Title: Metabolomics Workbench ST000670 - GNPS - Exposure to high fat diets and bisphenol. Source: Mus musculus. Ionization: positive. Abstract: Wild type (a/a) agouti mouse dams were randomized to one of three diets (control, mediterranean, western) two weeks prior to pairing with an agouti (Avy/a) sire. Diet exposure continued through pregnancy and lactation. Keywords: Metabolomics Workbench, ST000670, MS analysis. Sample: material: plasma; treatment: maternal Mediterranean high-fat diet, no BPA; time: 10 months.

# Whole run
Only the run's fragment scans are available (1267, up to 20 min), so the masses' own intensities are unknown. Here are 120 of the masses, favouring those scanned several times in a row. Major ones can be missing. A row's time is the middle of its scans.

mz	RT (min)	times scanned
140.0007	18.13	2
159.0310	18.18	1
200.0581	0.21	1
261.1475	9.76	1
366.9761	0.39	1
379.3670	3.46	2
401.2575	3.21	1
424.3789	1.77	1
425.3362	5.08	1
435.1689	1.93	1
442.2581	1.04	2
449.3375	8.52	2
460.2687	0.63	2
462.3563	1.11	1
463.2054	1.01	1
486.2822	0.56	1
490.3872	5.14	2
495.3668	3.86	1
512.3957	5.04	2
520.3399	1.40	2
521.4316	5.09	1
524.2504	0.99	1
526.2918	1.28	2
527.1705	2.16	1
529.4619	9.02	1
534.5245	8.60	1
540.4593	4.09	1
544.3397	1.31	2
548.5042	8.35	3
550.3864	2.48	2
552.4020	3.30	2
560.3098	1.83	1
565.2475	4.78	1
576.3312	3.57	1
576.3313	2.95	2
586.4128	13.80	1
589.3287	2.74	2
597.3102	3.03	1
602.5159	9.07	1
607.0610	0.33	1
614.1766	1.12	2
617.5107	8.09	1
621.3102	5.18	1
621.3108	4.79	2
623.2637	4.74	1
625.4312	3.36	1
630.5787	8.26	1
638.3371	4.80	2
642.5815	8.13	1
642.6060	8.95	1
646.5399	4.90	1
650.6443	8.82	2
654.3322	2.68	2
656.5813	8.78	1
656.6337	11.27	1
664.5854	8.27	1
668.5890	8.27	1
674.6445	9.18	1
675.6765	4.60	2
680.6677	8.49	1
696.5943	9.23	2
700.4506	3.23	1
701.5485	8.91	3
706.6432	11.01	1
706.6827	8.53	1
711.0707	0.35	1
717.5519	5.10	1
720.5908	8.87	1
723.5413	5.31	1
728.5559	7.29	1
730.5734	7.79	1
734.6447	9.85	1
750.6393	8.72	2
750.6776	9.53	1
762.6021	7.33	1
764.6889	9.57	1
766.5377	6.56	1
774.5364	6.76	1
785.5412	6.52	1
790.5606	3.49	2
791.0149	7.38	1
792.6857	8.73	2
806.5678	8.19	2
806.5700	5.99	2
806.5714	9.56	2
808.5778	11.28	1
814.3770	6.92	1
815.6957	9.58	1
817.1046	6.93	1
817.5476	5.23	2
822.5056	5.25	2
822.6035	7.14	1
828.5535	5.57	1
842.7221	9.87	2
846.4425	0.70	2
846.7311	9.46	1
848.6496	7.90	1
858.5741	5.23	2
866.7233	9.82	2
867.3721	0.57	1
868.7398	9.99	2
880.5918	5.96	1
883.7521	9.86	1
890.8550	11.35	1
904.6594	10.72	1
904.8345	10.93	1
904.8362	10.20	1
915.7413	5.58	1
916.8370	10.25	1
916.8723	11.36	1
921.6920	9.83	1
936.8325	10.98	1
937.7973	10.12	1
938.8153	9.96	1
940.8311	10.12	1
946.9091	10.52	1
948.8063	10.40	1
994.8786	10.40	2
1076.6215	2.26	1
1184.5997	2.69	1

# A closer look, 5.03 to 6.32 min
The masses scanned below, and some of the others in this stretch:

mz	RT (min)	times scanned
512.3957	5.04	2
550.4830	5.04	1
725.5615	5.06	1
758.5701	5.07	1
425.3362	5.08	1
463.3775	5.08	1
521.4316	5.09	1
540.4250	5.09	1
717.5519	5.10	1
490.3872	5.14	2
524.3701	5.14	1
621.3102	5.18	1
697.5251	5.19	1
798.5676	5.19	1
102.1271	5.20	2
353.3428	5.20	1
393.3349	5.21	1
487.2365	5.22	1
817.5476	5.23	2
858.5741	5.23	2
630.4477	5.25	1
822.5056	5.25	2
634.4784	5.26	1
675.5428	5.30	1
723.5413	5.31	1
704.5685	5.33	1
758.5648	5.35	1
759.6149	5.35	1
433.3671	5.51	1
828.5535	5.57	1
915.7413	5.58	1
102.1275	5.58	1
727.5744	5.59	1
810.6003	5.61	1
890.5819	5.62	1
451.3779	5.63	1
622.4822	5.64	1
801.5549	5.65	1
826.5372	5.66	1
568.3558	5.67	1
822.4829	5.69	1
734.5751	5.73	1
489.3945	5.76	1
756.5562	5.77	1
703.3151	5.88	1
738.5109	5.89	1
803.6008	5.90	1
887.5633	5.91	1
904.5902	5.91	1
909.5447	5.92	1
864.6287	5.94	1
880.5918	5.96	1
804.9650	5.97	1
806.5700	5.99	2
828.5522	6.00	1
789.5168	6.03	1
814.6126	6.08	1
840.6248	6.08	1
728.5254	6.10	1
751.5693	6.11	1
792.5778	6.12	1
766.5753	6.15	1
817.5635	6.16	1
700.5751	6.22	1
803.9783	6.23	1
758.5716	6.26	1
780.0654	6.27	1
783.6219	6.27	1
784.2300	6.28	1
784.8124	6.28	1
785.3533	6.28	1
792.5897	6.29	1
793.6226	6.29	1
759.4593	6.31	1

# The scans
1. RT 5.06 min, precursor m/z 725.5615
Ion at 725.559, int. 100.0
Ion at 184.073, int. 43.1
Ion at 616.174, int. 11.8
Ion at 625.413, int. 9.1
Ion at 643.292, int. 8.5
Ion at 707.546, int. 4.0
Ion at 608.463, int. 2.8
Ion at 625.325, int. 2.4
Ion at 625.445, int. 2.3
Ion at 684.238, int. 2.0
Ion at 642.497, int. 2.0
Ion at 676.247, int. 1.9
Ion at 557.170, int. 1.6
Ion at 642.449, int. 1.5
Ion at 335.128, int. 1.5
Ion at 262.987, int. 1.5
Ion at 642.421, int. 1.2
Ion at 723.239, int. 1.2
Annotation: C41H78N2O6P+; most likely C41H77N2O6P as [M+H]+. No structure assigned. (p = 0.76). Class: Sphingolipids.
Peak formulas, by exact mass:
- 725.559 precursor
- 707.546 C41H76N2O5P+ (H2O lost)
- 184.073 C5H15NO4P+

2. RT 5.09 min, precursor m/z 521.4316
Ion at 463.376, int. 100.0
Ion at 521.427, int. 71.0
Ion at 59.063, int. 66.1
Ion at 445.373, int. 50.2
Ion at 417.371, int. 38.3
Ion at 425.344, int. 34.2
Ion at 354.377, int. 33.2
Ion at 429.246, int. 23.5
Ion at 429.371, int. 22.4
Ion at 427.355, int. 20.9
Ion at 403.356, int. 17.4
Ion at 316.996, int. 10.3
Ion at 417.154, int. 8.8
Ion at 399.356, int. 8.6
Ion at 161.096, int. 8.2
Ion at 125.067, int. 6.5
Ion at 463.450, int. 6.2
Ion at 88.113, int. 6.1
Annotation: Best ion formula, uncertain: C31H57N2O4+. This ion alone may not settle the call. (p = 0.58).
Peak formulas, by exact mass:
- 521.427 precursor
- 463.376 C29H51O4+ (C2H6N2 lost)
- 425.344 C29H45O2+
- 399.356 C23H47N2O3+
- 161.096 C11H13O+
- 88.113 C5H14N+

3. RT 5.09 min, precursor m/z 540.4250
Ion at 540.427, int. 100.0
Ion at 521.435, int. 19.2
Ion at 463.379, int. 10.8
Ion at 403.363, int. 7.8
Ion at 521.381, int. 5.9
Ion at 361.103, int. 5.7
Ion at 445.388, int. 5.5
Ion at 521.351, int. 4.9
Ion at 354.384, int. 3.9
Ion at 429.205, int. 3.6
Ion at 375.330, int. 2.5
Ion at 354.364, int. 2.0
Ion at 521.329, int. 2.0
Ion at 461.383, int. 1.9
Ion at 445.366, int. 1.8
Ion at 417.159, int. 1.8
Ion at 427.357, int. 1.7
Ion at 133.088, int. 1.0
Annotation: Best ion formula, uncertain: C31H58NO6+. A better scan would help confirm this.

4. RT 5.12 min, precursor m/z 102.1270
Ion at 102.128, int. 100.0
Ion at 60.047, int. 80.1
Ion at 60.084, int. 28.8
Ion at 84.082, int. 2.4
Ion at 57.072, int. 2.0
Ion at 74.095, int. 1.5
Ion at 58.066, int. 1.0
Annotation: Best ion formula, uncertain: C6H16N+.

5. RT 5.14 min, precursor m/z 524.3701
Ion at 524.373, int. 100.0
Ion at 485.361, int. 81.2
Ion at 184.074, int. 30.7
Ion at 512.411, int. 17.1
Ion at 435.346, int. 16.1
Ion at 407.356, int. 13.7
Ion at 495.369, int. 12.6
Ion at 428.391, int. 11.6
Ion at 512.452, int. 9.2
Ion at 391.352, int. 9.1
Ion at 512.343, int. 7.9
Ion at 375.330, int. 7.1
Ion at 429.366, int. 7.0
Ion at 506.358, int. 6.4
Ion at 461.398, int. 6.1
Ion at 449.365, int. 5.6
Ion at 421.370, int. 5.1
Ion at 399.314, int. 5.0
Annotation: Level 3: LPC 18:0 | C26H54NO7P | [M+H]+.
Peak formulas, by exact mass:
- 524.373 precursor
- 506.358 C26H53NO6P+ (H2O lost)
- 485.361 C24H54O7P+ (C2HN lost)
- 184.074 C5H15NO4P+

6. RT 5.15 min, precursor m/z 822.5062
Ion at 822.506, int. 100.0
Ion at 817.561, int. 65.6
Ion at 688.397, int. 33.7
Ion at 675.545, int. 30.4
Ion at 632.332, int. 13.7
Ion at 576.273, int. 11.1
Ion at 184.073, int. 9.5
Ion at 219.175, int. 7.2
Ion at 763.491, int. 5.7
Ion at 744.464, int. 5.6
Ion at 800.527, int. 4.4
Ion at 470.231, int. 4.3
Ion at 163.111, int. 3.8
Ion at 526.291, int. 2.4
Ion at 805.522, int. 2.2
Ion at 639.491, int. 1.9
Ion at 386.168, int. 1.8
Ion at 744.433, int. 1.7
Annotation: Best ion formula, uncertain: C48H69N3NaO7+. This ion alone may not settle the call. (p = 0.62).
Peak formulas, by exact mass:
- 822.506 precursor
- 219.175 C15H23O+
- 163.111 C11H15O+

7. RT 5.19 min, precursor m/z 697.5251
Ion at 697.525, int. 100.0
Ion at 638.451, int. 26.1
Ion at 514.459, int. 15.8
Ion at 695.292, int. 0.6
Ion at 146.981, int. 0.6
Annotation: Lipid SM 32:1;O2 (C37H75N2O6P, [M+Na]+); chains and positions are not fixed. (p = 0.96).
Peak formulas, by exact mass:
- 697.525 precursor
- 638.451 C34H66NNaO6P+ (C3H9N lost)

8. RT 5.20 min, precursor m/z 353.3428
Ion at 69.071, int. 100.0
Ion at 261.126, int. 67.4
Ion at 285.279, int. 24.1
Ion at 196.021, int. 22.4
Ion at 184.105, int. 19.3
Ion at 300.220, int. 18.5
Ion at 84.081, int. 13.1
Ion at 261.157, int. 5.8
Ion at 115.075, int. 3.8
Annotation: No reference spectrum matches. Formula: undetermined. Mass differences fit C5H8 to 285.279. Fragments with one fitting formula: 84.081 C5H10N+, 69.071 C5H9+.

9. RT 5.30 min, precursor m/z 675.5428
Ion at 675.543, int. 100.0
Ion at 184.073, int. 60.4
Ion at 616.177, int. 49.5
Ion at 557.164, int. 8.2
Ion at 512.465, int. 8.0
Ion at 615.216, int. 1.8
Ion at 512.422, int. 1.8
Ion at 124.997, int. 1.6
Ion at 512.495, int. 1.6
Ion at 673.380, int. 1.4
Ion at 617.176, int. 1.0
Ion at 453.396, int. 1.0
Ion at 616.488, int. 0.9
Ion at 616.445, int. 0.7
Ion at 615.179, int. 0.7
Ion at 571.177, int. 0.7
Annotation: [M+H]+ of SM 32:1;O2, C37H75N2O6P (rule-based lipid annotation). Only the total of carbons and double bonds is known.
Peak formulas, by exact mass:
- 675.543 precursor
- 184.073 C5H15NO4P+

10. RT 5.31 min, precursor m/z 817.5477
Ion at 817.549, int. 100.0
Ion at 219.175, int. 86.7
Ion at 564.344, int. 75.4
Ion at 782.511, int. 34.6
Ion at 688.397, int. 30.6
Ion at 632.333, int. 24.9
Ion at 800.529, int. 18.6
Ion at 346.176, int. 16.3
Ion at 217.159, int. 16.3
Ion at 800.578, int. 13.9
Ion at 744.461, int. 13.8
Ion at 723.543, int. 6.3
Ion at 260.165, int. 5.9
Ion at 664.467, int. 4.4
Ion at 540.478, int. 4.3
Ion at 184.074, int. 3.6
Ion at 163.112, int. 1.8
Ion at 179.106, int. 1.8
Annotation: C48H73N4O7+; most likely C48H69N3O7 as [M+NH4]+. No structure assigned. (p = 0.74). Class: Benzene and substituted derivatives.
Peak formulas, by exact mass:
- 817.549 precursor
- 782.511 C48H68N3O6+ (H2O + NH3 lost)
- 744.461 C44H62N3O7+ (C4H11N lost)
- 688.397 C40H54N3O7+
- 632.333 C36H46N3O7+
- 564.344 C33H46N3O5+
- 540.478 C36H62NO2+
- 346.176 C18H24N3O4+
- 260.165 C16H22NO2+
- 219.175 C15H23O+
- 217.159 C15H21O+
Ranked candidates for C48H69N3O7 [M+NH4]+:
- 0.12 CC(C)(C)c1cc(Cn2c(=O)n(Cc3cc(C(C)(C)C)c(O)c(C(C)(C)C)c3)c(=O)n(C(O)c3cc(C(C)(C)C)c(O)c(C(C)(C)C)c3)c2=O)cc(C(C)(C)C)c1O (in silico)
- 0.04 CC(C)(C)c1cc(Cn2c(=O)n(Cc3cc(C(C)(C)C)c(O)c(C(C)(C)C)c3)c(=O)n(Cc3cc(C(C)(C)C)c(O)c(C(C)(C)CO)c3)c2=O)cc(C(C)(C)C)c1O (in silico)
- 0.84 something else

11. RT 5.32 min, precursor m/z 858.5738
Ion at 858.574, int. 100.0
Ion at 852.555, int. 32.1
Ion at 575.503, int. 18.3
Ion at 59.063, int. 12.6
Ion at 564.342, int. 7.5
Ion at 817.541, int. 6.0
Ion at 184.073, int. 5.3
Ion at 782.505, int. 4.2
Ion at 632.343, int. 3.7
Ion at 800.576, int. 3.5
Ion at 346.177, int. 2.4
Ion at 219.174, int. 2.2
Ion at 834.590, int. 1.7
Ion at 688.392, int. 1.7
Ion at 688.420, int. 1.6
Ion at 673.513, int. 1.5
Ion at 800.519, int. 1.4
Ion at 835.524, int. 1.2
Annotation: Best ion formula, uncertain: C50H76N5O7+. This ion alone may not settle the call. (p = 0.69).
Peak formulas, by exact mass:
- 858.574 precursor
- 817.541 C48H73N4O7+ (C2H3N lost)
- 800.519 C48H70N3O7+ (C2H6N2 lost)
- 688.420 C42H58NO7+
- 688.392 C40H54N3O7+
- 632.343 C35H46N5O6+
- 219.174 C15H23O+

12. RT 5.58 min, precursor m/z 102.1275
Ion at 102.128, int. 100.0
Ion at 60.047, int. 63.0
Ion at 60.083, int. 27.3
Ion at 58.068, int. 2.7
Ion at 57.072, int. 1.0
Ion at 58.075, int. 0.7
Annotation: Best ion formula, uncertain: C6H16N+.

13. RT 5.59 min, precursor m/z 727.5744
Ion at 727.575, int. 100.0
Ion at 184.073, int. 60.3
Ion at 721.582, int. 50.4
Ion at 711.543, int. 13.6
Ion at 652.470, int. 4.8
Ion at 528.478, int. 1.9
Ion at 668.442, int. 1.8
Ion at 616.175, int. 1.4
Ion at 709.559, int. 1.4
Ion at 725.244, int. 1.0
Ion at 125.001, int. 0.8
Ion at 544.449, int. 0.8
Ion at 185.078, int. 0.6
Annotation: [M+H]+ of SM 36:3;O2, C41H79N2O6P (rule-based lipid annotation).
Peak formulas, by exact mass:
- 727.575 precursor
- 711.543 C40H76N2O6P+ (CH4 lost)
- 184.073 C5H15NO4P+

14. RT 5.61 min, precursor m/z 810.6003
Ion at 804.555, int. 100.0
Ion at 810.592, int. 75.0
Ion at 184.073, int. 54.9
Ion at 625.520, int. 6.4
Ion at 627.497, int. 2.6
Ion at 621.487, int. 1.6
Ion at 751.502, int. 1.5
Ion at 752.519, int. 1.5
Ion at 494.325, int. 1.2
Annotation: phosphatidylcholine; PC 38:4; C46H84NO8P; [M+H]+. Sum composition; the individual chains are not resolved.
Peak formulas, by exact mass:
- 810.592 precursor
- 184.073 C5H15NO4P+

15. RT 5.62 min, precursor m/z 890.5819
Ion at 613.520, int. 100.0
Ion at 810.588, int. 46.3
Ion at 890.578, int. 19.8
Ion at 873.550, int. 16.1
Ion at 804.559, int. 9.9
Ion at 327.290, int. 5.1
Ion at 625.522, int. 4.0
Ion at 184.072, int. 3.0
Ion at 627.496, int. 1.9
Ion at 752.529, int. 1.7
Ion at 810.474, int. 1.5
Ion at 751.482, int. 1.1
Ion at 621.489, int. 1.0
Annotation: C46H85NO13P+; most likely C46H81O13P as [M+NH4]+. No structure assigned. A better scan would help confirm this. (p = 0.81).
Peak formulas, by exact mass:
- 890.578 precursor
- 873.550 C46H82O13P+ (NH3 lost)
- 613.520 C40H69O4+
- 327.290 C20H39O3+

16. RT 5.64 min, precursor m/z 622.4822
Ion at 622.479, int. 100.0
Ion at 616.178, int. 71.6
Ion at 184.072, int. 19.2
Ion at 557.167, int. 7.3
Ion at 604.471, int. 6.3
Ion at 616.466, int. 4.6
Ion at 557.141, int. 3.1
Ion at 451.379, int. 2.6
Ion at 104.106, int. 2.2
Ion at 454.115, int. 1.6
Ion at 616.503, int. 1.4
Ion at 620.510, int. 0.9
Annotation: Best ion formula, uncertain: C33H69NO7P+.

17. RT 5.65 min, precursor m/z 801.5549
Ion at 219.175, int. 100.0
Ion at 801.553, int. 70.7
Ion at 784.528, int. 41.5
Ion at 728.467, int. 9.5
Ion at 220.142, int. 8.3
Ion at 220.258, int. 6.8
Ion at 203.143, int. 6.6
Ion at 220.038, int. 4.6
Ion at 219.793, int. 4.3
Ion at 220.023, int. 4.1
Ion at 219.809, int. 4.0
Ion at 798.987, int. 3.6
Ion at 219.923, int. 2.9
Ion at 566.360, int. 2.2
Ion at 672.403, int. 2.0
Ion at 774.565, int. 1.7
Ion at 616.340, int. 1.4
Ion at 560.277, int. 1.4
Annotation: [M+NH4]+ of C48H69N3O6; best candidate, uncertain: Irganox 3114, CC(C)(C)c1cc(Cn2c(=O)n(Cc3cc(C(C)(C)C)c(O)c(C(C)(C)C)c3)c(=O)n(Cc3cc(C(C)(C)C)c(O)c(C(C)(C)C)c3)c2=O)cc(C(C)(C)C)c1O. (p = 0.66). Class: Benzene and substituted derivatives.
Peak formulas, by exact mass:
- 801.553 precursor
- 784.528 C48H70N3O6+ (NH3 lost)
- 728.467 C44H62N3O6+ (C4H11N lost)
- 219.175 C15H23O+
- 203.143 C14H19O+
Ranked candidates for C48H69N3O6 [M+NH4]+:
- 0.66 Irganox 3114, CC(C)(C)c1cc(Cn2c(=O)n(Cc3cc(C(C)(C)C)c(O)c(C(C)(C)C)c3)c(=O)n(Cc3cc(C(C)(C)C)c(O)c(C(C)(C)C)c3)c2=O)cc(C(C)(C)C)c1O
- 0.34 something else

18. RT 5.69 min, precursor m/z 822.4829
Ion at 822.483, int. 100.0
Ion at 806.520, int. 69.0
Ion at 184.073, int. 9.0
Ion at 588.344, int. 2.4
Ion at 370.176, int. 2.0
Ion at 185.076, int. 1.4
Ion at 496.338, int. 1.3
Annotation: Appears at about the same time as scan 17, and the two masses fit one molecule, C48H69N3O6, as [M+NH4]+ there and [M+K]+ here. So this ion is probably C48H69KN3O6+.

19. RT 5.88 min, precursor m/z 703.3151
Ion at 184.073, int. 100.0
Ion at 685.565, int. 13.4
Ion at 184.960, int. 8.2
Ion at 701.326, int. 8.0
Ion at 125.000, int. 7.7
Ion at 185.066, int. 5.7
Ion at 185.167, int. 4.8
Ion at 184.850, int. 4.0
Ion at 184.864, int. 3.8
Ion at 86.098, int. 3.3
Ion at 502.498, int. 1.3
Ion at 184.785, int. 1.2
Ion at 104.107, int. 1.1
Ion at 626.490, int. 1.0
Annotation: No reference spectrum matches. Tentative formulas, best first: C38H44FN4O8+ 0.81. If right, neutral C38H43FN4O8, [M+H]+.

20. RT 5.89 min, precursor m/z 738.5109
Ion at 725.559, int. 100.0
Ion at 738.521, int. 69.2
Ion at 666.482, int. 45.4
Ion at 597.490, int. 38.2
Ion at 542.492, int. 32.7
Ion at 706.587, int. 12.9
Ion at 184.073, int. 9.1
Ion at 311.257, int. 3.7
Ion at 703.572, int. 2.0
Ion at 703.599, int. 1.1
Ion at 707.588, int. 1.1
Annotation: Ion formula C41H73NO8P+; adduct and structure open. (p = 0.99). Class: Glycerophospholipids.
Peak formulas, by exact mass:
- 666.482 C38H69NO6P+ (C3H4O2 lost)
- 597.490 C39H65O4+
- 542.492 C36H64NO2+
- 184.073 C5H15NO4P+

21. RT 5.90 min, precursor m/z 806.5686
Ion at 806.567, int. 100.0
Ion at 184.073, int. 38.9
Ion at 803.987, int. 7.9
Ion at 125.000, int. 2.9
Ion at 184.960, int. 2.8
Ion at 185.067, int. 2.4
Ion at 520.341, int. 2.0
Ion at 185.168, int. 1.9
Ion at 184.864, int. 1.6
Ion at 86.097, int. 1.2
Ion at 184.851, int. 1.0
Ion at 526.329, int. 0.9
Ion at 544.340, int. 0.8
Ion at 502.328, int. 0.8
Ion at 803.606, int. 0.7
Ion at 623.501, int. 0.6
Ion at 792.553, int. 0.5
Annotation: Level 3: PC 38:6 | C46H80NO8P | [M+H]+.
Peak formulas, by exact mass:
- 806.567 precursor
- 520.341 C26H51NO7P+
- 184.073 C5H15NO4P+
- 125.000 C2H6O4P+

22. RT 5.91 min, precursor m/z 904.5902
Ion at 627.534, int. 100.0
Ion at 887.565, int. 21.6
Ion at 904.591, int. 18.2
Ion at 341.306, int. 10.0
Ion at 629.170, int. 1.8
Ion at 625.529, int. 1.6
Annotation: phosphatidylinositol; PI 38:4; C47H83O13P; [M+NH4]+.
Peak formulas, by exact mass:
- 904.591 precursor
- 887.565 C47H84O13P+ (NH3 lost)
- 627.534 C41H71O4+
- 341.306 C21H41O3+

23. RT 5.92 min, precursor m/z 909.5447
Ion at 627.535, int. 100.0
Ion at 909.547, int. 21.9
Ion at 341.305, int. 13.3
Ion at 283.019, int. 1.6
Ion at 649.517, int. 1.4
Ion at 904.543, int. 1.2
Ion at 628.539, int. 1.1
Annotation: Elutes with scan 22, and the two masses fit one molecule, C47H83O13P, as [M+NH4]+ there and [M+Na]+ here. Probably PI 38:4, C47H83O13P, as [M+Na]+. This ion alone may not settle the call. (p = 0.72).
Peak formulas, by exact mass:
- 909.547 precursor
- 341.305 C21H41O3+

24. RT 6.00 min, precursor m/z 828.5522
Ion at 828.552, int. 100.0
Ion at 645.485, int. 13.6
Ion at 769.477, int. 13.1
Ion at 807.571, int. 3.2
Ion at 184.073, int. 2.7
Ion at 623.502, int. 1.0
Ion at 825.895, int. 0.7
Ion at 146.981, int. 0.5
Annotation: Comes out with scan 21, and together they fit one molecule, C46H80NO8P, as [M+H]+ there and [M+Na]+ here. The ion is then C46H80NNaO8P+.
Peak formulas, by exact mass:
- 828.552 precursor
- 769.477 C43H71NaO8P+ (C3H9N lost)

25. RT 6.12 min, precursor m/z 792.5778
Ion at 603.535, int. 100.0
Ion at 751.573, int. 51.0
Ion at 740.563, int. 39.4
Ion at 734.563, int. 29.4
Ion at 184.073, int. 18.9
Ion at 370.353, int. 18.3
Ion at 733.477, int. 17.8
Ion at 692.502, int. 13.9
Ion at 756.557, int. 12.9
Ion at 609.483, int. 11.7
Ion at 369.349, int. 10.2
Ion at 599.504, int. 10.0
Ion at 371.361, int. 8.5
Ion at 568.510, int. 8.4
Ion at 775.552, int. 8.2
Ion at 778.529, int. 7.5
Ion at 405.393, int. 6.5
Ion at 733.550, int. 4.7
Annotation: Best ion formula, uncertain: C42H83NO10P+. (p = 0.59).
Peak formulas, by exact mass:
- 775.552 C42H80O10P+ (NH3 lost)
- 756.557 C42H79NO8P+ (2 H2O lost)
- 734.563 C40H81NO8P+ (C2H2O2 lost)
- 692.502 C40H71NO6P+
- 603.535 C39H71O4+
- 599.504 C39H67O4+
- 369.349 C27H45+
- 184.073 C5H15NO4P+

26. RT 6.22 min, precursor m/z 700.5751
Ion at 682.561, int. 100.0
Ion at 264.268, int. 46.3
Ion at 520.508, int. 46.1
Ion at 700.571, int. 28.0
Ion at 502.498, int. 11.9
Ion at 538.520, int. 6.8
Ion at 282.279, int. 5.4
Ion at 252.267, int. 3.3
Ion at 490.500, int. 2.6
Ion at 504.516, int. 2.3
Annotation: HexCer 18:1;O2/16:0, C40H77NO8, [M+H]+; hexosylceramide by its class-specific fragments.
Peak formulas, by exact mass:
- 700.571 precursor
- 682.561 C40H76NO7+ (H2O lost)
- 538.520 C34H68NO3+
- 520.508 C34H66NO2+
- 502.498 C34H64NO+
- 282.279 C18H36NO+
- 264.268 C18H34N+

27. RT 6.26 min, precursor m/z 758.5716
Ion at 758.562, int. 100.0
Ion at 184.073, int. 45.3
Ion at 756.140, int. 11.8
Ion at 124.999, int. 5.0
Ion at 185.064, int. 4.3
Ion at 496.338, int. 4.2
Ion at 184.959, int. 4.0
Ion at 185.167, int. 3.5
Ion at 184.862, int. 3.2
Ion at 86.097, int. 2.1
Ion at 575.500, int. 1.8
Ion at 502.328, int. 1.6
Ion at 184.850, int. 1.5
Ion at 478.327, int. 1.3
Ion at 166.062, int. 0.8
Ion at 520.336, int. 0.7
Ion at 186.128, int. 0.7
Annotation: Lipid: PC 34:2 (C42H80NO8P, [M+H]+).
Peak formulas, by exact mass:
- 758.562 precursor
- 496.338 C24H51NO7P+
- 184.073 C5H15NO4P+
- 124.999 C2H6O4P+
- 86.097 C5H12N+

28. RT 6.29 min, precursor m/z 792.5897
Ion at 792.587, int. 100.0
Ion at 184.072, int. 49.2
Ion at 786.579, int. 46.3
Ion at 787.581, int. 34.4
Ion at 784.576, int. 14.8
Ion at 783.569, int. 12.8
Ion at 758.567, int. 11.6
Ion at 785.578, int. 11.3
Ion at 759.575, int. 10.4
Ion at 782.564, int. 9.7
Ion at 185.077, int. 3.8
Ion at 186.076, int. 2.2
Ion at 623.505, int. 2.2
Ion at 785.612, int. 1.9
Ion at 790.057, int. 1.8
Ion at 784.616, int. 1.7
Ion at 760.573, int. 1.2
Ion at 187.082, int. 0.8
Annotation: Level 3: PC O-38:6 | C46H82NO7P | [M+H]+.
Peak formulas, by exact mass:
- 792.587 precursor
- 184.072 C5H15NO4P+

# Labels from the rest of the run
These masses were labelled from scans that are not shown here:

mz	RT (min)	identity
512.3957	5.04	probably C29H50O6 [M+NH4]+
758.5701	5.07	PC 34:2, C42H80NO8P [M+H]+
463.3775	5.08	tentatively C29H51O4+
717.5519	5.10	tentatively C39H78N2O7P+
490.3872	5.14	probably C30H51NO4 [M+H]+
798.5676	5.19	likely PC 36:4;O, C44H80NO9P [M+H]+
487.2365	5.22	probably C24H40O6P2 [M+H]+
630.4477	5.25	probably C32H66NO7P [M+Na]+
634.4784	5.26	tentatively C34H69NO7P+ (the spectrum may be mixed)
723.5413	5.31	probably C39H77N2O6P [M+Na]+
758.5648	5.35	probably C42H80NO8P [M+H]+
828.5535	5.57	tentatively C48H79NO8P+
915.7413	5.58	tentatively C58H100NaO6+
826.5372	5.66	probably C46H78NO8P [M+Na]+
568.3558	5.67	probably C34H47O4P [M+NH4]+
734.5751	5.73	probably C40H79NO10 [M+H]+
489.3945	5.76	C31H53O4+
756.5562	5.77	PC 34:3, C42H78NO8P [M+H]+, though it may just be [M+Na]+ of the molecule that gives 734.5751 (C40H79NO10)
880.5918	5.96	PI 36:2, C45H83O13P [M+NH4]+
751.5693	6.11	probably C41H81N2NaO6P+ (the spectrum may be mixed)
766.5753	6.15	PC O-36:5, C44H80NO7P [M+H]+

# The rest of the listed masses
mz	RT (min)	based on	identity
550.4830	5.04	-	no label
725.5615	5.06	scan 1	probably C41H77N2O6P [M+H]+
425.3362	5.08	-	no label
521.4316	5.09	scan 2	tentatively C31H57N2O4+
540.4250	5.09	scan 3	tentatively C31H58NO6+
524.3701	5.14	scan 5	LPC 18:0, C26H54NO7P [M+H]+
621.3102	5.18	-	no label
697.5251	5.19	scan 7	SM 32:1;O2, C37H75N2O6P [M+Na]+
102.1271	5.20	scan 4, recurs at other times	tentatively C6H16N+ (perhaps background, or a peak's tail)
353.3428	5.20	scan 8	no label
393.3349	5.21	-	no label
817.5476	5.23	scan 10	probably C48H69N3O7 [M+NH4]+
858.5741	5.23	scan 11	tentatively C50H76N5O7+
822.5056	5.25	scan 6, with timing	probably [M+Na]+ of the molecule that gives 817.5476 (C48H69N3O7)
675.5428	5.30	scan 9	SM 32:1;O2, C37H75N2O6P [M+H]+
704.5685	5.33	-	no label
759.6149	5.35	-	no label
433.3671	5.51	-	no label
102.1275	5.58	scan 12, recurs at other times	tentatively C6H16N+ (perhaps background, or a peak's tail)
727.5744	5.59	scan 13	SM 36:3;O2, C41H79N2O6P [M+H]+
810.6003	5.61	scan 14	PC 38:4, C46H84NO8P [M+H]+
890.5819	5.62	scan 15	probably C46H81O13P [M+NH4]+
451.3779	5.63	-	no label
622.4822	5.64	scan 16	tentatively C33H69NO7P+
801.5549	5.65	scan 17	tentatively Irganox 3114, C48H69N3O6 [M+NH4]+, usually a lab contaminant
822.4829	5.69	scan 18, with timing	probably [M+K]+ of the molecule that gives 801.5549 (tentatively Irganox 3114), usually a lab contaminant
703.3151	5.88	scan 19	no label
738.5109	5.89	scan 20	C41H73NO8P+
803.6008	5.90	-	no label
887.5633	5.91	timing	probably [M+H]+ of the molecule that gives 904.5902 (PI 38:4)
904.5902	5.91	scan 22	PI 38:4, C47H83O13P [M+NH4]+
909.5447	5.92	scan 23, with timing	probably [M+Na]+ of the molecule that gives 904.5902 (PI 38:4)
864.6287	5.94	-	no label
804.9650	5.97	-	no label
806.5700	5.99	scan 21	PC 38:6, C46H80NO8P [M+H]+
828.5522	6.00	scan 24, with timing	probably [M+Na]+ of the molecule that gives 806.5700 (PC 38:6)
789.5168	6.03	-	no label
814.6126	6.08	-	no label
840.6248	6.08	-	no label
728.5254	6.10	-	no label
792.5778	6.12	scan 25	tentatively C42H83NO10P+
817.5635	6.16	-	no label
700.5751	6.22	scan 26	HexCer 18:1;O2/16:0, C40H77NO8 [M+H]+
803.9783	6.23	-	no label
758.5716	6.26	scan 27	PC 34:2, C42H80NO8P [M+H]+
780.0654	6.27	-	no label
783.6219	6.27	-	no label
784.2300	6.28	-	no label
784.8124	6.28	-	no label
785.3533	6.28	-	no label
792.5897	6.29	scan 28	PC O-38:6, C46H82NO7P [M+H]+
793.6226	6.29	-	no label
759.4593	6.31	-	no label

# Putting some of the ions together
- At 5.23 min, 2 masses probably come from one molecule, C48H69N3O7: 817.5476 [M+NH4]+ and 822.5056 [M+Na]+.
- At 5.65 min, 2 masses probably come from one molecule, tentatively Irganox 3114 (C48H69N3O6), usually a lab contaminant: 801.5549 [M+NH4]+ and 822.4829 [M+K]+.
- At 5.91 min, 3 masses probably come from one molecule, PI 38:4 (C47H83O13P): 904.5902 [M+NH4]+, 887.5633 [M+H]+ and 909.5447 [M+Na]+.
- At 5.99 min, 2 masses probably come from one molecule, PC 38:6 (C46H80NO8P): 806.5700 [M+H]+ and 828.5522 [M+Na]+.